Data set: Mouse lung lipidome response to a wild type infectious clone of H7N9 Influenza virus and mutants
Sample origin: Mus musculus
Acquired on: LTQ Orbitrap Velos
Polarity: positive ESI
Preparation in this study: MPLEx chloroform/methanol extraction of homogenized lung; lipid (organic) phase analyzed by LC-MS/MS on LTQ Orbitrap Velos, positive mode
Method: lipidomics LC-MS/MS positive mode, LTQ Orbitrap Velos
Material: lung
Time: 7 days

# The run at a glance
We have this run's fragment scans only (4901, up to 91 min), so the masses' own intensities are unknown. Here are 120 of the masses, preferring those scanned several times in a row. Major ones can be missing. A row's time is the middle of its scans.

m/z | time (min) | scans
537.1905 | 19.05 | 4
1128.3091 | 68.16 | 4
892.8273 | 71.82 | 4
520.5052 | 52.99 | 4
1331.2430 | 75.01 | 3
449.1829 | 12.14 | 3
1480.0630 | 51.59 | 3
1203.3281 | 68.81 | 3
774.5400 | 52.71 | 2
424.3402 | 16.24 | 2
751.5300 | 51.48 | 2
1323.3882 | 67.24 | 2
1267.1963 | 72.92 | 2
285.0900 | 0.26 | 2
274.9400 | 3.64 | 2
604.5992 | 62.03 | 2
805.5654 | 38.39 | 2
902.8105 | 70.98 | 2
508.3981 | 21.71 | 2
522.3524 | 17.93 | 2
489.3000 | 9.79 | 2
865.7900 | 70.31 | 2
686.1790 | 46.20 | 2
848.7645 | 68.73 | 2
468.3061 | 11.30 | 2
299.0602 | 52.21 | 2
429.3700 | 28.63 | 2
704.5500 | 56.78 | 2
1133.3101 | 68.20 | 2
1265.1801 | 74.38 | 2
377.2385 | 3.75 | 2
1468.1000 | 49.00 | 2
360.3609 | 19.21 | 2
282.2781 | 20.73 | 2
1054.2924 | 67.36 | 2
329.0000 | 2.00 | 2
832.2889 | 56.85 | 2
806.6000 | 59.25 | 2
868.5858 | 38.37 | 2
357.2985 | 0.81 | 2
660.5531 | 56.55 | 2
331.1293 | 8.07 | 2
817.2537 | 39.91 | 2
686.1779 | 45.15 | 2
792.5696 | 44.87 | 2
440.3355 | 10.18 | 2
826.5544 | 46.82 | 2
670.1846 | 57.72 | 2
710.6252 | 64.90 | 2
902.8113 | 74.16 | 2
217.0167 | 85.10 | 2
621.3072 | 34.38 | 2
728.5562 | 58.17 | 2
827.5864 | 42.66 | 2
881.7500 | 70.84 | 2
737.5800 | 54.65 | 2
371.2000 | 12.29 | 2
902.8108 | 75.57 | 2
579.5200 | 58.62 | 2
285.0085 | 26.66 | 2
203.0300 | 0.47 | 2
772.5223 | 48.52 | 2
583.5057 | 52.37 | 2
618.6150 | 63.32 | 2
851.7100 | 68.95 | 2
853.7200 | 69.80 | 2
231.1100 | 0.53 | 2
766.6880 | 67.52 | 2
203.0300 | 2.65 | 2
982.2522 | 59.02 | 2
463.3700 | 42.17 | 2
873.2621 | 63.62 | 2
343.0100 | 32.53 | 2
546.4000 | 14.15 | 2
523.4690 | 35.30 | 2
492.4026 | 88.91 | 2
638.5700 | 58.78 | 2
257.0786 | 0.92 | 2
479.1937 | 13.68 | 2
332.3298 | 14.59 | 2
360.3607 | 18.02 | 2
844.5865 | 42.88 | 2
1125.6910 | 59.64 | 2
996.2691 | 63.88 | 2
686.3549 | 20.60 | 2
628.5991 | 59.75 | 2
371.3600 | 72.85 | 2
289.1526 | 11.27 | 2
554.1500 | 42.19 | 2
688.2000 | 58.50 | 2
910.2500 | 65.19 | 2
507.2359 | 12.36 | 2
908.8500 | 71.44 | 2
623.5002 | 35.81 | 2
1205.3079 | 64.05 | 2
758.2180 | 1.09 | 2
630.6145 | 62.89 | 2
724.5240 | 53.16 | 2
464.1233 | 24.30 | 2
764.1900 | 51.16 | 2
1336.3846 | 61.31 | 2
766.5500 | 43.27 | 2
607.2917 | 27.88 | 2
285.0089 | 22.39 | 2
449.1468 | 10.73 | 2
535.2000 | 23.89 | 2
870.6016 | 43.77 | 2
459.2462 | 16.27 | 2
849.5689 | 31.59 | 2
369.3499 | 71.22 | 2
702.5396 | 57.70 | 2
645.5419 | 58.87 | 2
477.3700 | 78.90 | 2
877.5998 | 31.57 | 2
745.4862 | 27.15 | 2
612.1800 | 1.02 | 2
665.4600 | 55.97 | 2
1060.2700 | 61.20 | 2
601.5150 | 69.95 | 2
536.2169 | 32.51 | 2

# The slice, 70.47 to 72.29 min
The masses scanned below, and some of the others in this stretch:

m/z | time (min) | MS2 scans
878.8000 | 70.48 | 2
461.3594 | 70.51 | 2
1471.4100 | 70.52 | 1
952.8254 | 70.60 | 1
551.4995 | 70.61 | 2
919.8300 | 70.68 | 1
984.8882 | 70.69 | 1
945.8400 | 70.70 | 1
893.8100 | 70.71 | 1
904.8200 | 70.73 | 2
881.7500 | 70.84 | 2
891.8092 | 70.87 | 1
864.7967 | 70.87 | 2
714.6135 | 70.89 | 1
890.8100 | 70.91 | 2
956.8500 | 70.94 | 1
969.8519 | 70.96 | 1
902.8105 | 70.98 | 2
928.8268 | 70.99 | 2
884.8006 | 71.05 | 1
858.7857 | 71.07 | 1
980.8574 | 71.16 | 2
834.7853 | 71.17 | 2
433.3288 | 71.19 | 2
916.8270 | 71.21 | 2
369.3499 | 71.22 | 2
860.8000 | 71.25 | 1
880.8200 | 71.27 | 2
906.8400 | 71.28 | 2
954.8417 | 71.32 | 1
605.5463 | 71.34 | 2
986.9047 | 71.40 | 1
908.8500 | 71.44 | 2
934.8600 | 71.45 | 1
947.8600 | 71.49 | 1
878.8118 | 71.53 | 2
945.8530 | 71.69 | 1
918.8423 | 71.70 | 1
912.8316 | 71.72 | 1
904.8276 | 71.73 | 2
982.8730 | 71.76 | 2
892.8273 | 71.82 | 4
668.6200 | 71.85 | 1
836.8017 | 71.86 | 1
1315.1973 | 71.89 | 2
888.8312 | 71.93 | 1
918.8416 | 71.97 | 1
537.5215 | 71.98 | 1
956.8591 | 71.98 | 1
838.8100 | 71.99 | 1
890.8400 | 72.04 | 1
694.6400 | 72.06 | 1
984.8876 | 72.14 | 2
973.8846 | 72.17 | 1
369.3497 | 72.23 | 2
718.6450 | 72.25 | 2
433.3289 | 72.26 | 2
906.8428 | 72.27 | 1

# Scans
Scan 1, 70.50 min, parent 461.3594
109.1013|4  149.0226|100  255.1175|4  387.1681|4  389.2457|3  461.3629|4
Likely formula C29H48O4 ([M+H]+, ion C29H49O4+). Estimated probability 0.86. Class: Benzene and substituted derivatives. This scan alone may not settle the call.
Structure candidates for C29H48O4 [M+H]+, most likely first:
  1-O-decyl 2-O-undecyl benzene-1,2-dicarboxylate, CCCCCCCCCCCOC(=O)c1ccccc1C(=O)OCCCCCCCCCC 13%
  2-henicosoxycarbonylbenzoic acid, CCCCCCCCCCCCCCCCCCCCCOC(=O)c1ccccc1C(=O)O 8%
  other 79%

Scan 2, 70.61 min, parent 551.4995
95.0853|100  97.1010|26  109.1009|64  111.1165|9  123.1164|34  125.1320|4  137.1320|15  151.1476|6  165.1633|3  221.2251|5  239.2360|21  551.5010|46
The ion is C35H67O4+. Estimated probability 1.00. Class: Glycerolipids.

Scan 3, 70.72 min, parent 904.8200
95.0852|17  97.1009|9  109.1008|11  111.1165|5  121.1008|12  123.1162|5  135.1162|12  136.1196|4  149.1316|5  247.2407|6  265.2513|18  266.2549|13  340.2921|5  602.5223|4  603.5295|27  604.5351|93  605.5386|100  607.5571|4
Tentative composition C57H108NO6+. The selected precursor is its M+2 isotope peak.

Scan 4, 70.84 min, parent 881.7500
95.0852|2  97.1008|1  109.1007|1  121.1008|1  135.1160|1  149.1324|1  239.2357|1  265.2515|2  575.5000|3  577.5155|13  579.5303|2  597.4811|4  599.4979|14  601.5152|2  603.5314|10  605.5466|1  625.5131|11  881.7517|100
Assigned ions: 625.5131 C39H70NaO4+, 599.4979 C37H68NaO4+, 597.4811 C37H66NaO4+, 95.0852 C7H11+. Likely formula C55H102O6 ([M+Na]+, ion C55H102NaO6+). Estimated probability 0.94. Class: Glycerolipids.

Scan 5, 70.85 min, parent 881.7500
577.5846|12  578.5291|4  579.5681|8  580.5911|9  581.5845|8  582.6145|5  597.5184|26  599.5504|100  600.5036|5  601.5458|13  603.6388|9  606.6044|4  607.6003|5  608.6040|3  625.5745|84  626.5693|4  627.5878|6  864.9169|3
The ion is C55H102NaO6+. This scan alone may not settle the call.

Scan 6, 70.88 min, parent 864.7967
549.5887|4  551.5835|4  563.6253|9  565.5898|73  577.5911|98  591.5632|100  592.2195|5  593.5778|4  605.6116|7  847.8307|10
The ion is C54H106NO6+. Estimated probability 0.98. Class: Glycerolipids. This scan alone may not settle the call.

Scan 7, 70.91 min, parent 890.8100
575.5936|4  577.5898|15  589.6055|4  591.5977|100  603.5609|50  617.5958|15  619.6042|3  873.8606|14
Tentative composition C56H108NO6+.

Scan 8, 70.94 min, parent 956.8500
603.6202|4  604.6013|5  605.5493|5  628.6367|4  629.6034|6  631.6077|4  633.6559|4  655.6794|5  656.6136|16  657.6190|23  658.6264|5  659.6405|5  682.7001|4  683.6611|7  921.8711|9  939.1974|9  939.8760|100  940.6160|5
Tentative composition C61H112NO6+. The selected precursor is its M+2 isotope peak.

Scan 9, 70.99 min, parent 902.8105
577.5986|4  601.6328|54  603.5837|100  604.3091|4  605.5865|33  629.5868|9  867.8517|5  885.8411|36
The ion is C57H108NO6+. This scan alone may not settle the call.

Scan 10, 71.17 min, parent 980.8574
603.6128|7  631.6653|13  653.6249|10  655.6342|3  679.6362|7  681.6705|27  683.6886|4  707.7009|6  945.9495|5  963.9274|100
The ion is C63H114NO6+. This scan alone may not settle the call. Much of the strong signal is not assigned to this ion.

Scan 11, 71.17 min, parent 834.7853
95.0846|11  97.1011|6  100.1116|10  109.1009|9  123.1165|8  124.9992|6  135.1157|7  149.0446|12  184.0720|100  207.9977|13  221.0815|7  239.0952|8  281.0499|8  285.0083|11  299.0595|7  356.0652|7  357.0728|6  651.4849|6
Fragments with one fitting formula: 135.1157 C10H15+, 123.1165 C9H15+, 109.1009 C8H13+, 100.1116 C6H14N+, 95.0846 C7H11+. Formula: undetermined. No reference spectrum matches.

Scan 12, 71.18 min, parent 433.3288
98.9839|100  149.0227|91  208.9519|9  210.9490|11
Tentative composition C27H45O4+. Much of the strong signal is not assigned to this ion.

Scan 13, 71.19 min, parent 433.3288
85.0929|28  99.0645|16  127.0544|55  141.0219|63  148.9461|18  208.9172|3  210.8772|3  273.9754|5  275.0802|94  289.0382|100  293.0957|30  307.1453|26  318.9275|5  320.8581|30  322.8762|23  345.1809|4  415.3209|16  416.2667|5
Fragment formulas: 415.3209 C27H43O3+, 127.0544 C10H7+. Tentative composition C27H45O4+. Much of the strong signal is not assigned to this ion.

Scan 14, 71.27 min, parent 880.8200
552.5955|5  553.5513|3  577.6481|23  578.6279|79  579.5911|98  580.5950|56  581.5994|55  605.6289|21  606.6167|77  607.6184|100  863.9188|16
Tentative composition C55H108NO6+. The selected precursor is its M+2 isotope peak.

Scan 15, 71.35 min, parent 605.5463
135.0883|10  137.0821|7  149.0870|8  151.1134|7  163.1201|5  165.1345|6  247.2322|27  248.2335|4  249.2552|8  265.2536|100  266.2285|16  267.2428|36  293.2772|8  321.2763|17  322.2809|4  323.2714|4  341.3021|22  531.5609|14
Tentative composition C39H73O4+.

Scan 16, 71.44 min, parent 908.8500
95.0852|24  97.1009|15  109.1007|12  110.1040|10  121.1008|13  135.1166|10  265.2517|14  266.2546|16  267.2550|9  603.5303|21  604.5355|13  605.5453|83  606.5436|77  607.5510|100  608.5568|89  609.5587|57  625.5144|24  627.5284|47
Fragments with one fitting formula: 135.1166 C10H15+, 121.1008 C9H13+, 109.1007 C8H13+, 97.1009 C7H13+, 95.0852 C7H11+. Formula: undetermined. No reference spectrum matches.

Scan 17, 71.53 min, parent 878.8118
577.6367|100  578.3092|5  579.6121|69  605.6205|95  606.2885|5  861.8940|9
Tentative composition C55H108NO6+. This scan alone may not settle the call.

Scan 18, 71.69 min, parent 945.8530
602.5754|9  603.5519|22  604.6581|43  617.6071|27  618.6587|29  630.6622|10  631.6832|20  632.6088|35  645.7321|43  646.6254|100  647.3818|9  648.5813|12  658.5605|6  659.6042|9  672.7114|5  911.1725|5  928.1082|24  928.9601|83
The ion is C59H113N2O6+. Another ion of the same compound would help confirm this. Estimated probability 0.96.

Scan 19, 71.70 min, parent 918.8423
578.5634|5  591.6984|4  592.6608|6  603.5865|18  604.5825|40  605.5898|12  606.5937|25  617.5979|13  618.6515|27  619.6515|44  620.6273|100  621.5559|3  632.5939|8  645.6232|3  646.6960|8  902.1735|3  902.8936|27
Tentative composition C58H112NO6+.

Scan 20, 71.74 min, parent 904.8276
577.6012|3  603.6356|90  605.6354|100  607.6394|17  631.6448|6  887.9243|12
The ion is C57H110NO6+. This scan alone may not settle the call.

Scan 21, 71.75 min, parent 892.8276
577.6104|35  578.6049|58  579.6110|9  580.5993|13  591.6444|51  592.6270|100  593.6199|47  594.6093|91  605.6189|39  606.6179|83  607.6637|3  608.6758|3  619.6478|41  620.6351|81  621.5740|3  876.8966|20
Tentative composition C56H110NO6+.

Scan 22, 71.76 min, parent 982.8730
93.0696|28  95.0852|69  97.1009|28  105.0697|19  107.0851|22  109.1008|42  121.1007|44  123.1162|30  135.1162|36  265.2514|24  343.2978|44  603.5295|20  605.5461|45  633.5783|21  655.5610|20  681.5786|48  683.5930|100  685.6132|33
Lipid: TG 60:5 (C63H112O6, [M+NH4]+). Sum composition; the individual chains are not resolved.

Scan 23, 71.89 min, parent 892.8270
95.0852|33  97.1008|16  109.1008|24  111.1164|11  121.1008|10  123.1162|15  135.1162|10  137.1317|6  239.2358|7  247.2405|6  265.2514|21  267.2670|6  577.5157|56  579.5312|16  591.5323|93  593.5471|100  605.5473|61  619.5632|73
Fragments: 619.5632 C40H75O4+, 605.5473 C39H73O4+, 593.5471 C38H73O4+, 591.5323 C38H71O4+, 577.5157 C37H69O4+, 95.0852 C7H11+. [M+NH4]+ of TG 53:1, C56H106O6 (rule-based lipid annotation).

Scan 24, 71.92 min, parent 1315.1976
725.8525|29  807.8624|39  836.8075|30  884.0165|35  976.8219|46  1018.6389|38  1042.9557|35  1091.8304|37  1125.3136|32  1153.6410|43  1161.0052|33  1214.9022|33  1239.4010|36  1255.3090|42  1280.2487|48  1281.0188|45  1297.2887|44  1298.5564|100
Tentative composition C90H156NO4+. Another ion of the same compound would help confirm this.

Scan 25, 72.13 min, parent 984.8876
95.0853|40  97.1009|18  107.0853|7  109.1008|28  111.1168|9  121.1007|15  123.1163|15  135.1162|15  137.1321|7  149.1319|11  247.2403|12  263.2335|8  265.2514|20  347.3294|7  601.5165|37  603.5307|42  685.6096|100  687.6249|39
Assigned ions: 687.6249 C45H83O4+, 685.6096 C45H81O4+, 603.5307 C39H71O4+, 601.5165 C39H69O4+, 109.1008 C8H13+, 95.0853 C7H11+. triacylglycerol; TG 60:4; C63H114O6; [M+NH4]+. Only the total of carbons and double bonds is known.

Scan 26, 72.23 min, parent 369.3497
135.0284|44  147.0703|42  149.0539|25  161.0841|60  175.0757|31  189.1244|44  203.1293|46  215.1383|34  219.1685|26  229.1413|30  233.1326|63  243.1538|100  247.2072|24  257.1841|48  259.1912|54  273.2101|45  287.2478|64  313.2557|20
The ion is C27H45+. This scan alone may not settle the call. Much of the strong signal is not assigned to this ion.

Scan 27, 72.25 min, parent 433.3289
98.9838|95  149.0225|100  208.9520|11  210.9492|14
Tentative composition C27H45O4+. Much of the strong signal is not assigned to this ion.

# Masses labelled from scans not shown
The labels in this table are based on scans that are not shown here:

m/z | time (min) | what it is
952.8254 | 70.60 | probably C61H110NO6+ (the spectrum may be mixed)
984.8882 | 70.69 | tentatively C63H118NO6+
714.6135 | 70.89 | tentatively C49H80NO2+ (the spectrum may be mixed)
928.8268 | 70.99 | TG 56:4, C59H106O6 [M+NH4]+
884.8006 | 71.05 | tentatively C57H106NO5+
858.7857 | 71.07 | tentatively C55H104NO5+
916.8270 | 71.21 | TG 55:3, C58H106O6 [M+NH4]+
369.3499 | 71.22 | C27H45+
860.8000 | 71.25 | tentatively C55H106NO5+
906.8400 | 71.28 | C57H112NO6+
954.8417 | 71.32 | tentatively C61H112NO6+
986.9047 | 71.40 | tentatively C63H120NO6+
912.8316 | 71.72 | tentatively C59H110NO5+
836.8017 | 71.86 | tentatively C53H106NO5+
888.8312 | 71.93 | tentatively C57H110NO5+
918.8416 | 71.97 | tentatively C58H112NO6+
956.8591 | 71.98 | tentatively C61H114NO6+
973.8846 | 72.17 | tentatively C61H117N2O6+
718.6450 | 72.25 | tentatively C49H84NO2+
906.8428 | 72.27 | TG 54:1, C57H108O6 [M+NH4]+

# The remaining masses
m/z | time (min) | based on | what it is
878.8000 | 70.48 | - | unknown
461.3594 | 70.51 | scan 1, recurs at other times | probably C29H48O4 [M+H]+ (perhaps background, or a peak's tail)
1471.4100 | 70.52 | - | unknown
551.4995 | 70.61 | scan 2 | C35H67O4+
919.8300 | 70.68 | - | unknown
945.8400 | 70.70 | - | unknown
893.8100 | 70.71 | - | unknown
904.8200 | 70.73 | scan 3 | perhaps an isotope peak of C57H108NO6+
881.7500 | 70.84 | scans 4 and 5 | probably C55H102O6 [M+Na]+
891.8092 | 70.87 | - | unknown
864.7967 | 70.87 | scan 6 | probably C54H106NO6+
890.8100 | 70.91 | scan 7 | tentatively C56H108NO6+
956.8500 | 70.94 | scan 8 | perhaps an isotope peak of C61H112NO6+
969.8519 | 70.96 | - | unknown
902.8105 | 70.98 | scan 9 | probably C57H108NO6+
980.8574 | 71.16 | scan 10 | probably C63H114NO6+ (the spectrum may be mixed)
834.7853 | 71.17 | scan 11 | unknown
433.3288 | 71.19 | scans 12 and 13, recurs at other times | tentatively C27H45O4+ (the spectrum may be mixed) (perhaps background, or a peak's tail)
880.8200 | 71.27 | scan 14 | perhaps an isotope peak of C55H108NO6+
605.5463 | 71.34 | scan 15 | tentatively C39H73O4+
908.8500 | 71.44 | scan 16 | unknown
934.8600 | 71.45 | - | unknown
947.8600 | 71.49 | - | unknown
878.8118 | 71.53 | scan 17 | tentatively C55H108NO6+
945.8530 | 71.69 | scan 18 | probably C59H113N2O6+
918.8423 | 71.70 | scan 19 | tentatively C58H112NO6+
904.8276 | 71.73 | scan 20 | probably C57H110NO6+
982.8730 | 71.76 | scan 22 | TG 60:5, C63H112O6 [M+NH4]+
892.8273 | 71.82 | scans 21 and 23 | TG 53:1, C56H106O6 [M+NH4]+
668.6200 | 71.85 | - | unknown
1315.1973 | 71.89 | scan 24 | tentatively C90H156NO4+
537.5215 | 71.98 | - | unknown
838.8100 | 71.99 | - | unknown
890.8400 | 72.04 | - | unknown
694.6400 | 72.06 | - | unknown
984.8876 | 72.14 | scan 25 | TG 60:4, C63H114O6 [M+NH4]+
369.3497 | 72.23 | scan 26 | probably C27H45+ (the spectrum may be mixed)
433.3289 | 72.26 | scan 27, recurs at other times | tentatively C27H45O4+ (the spectrum may be mixed) (perhaps background, or a peak's tail)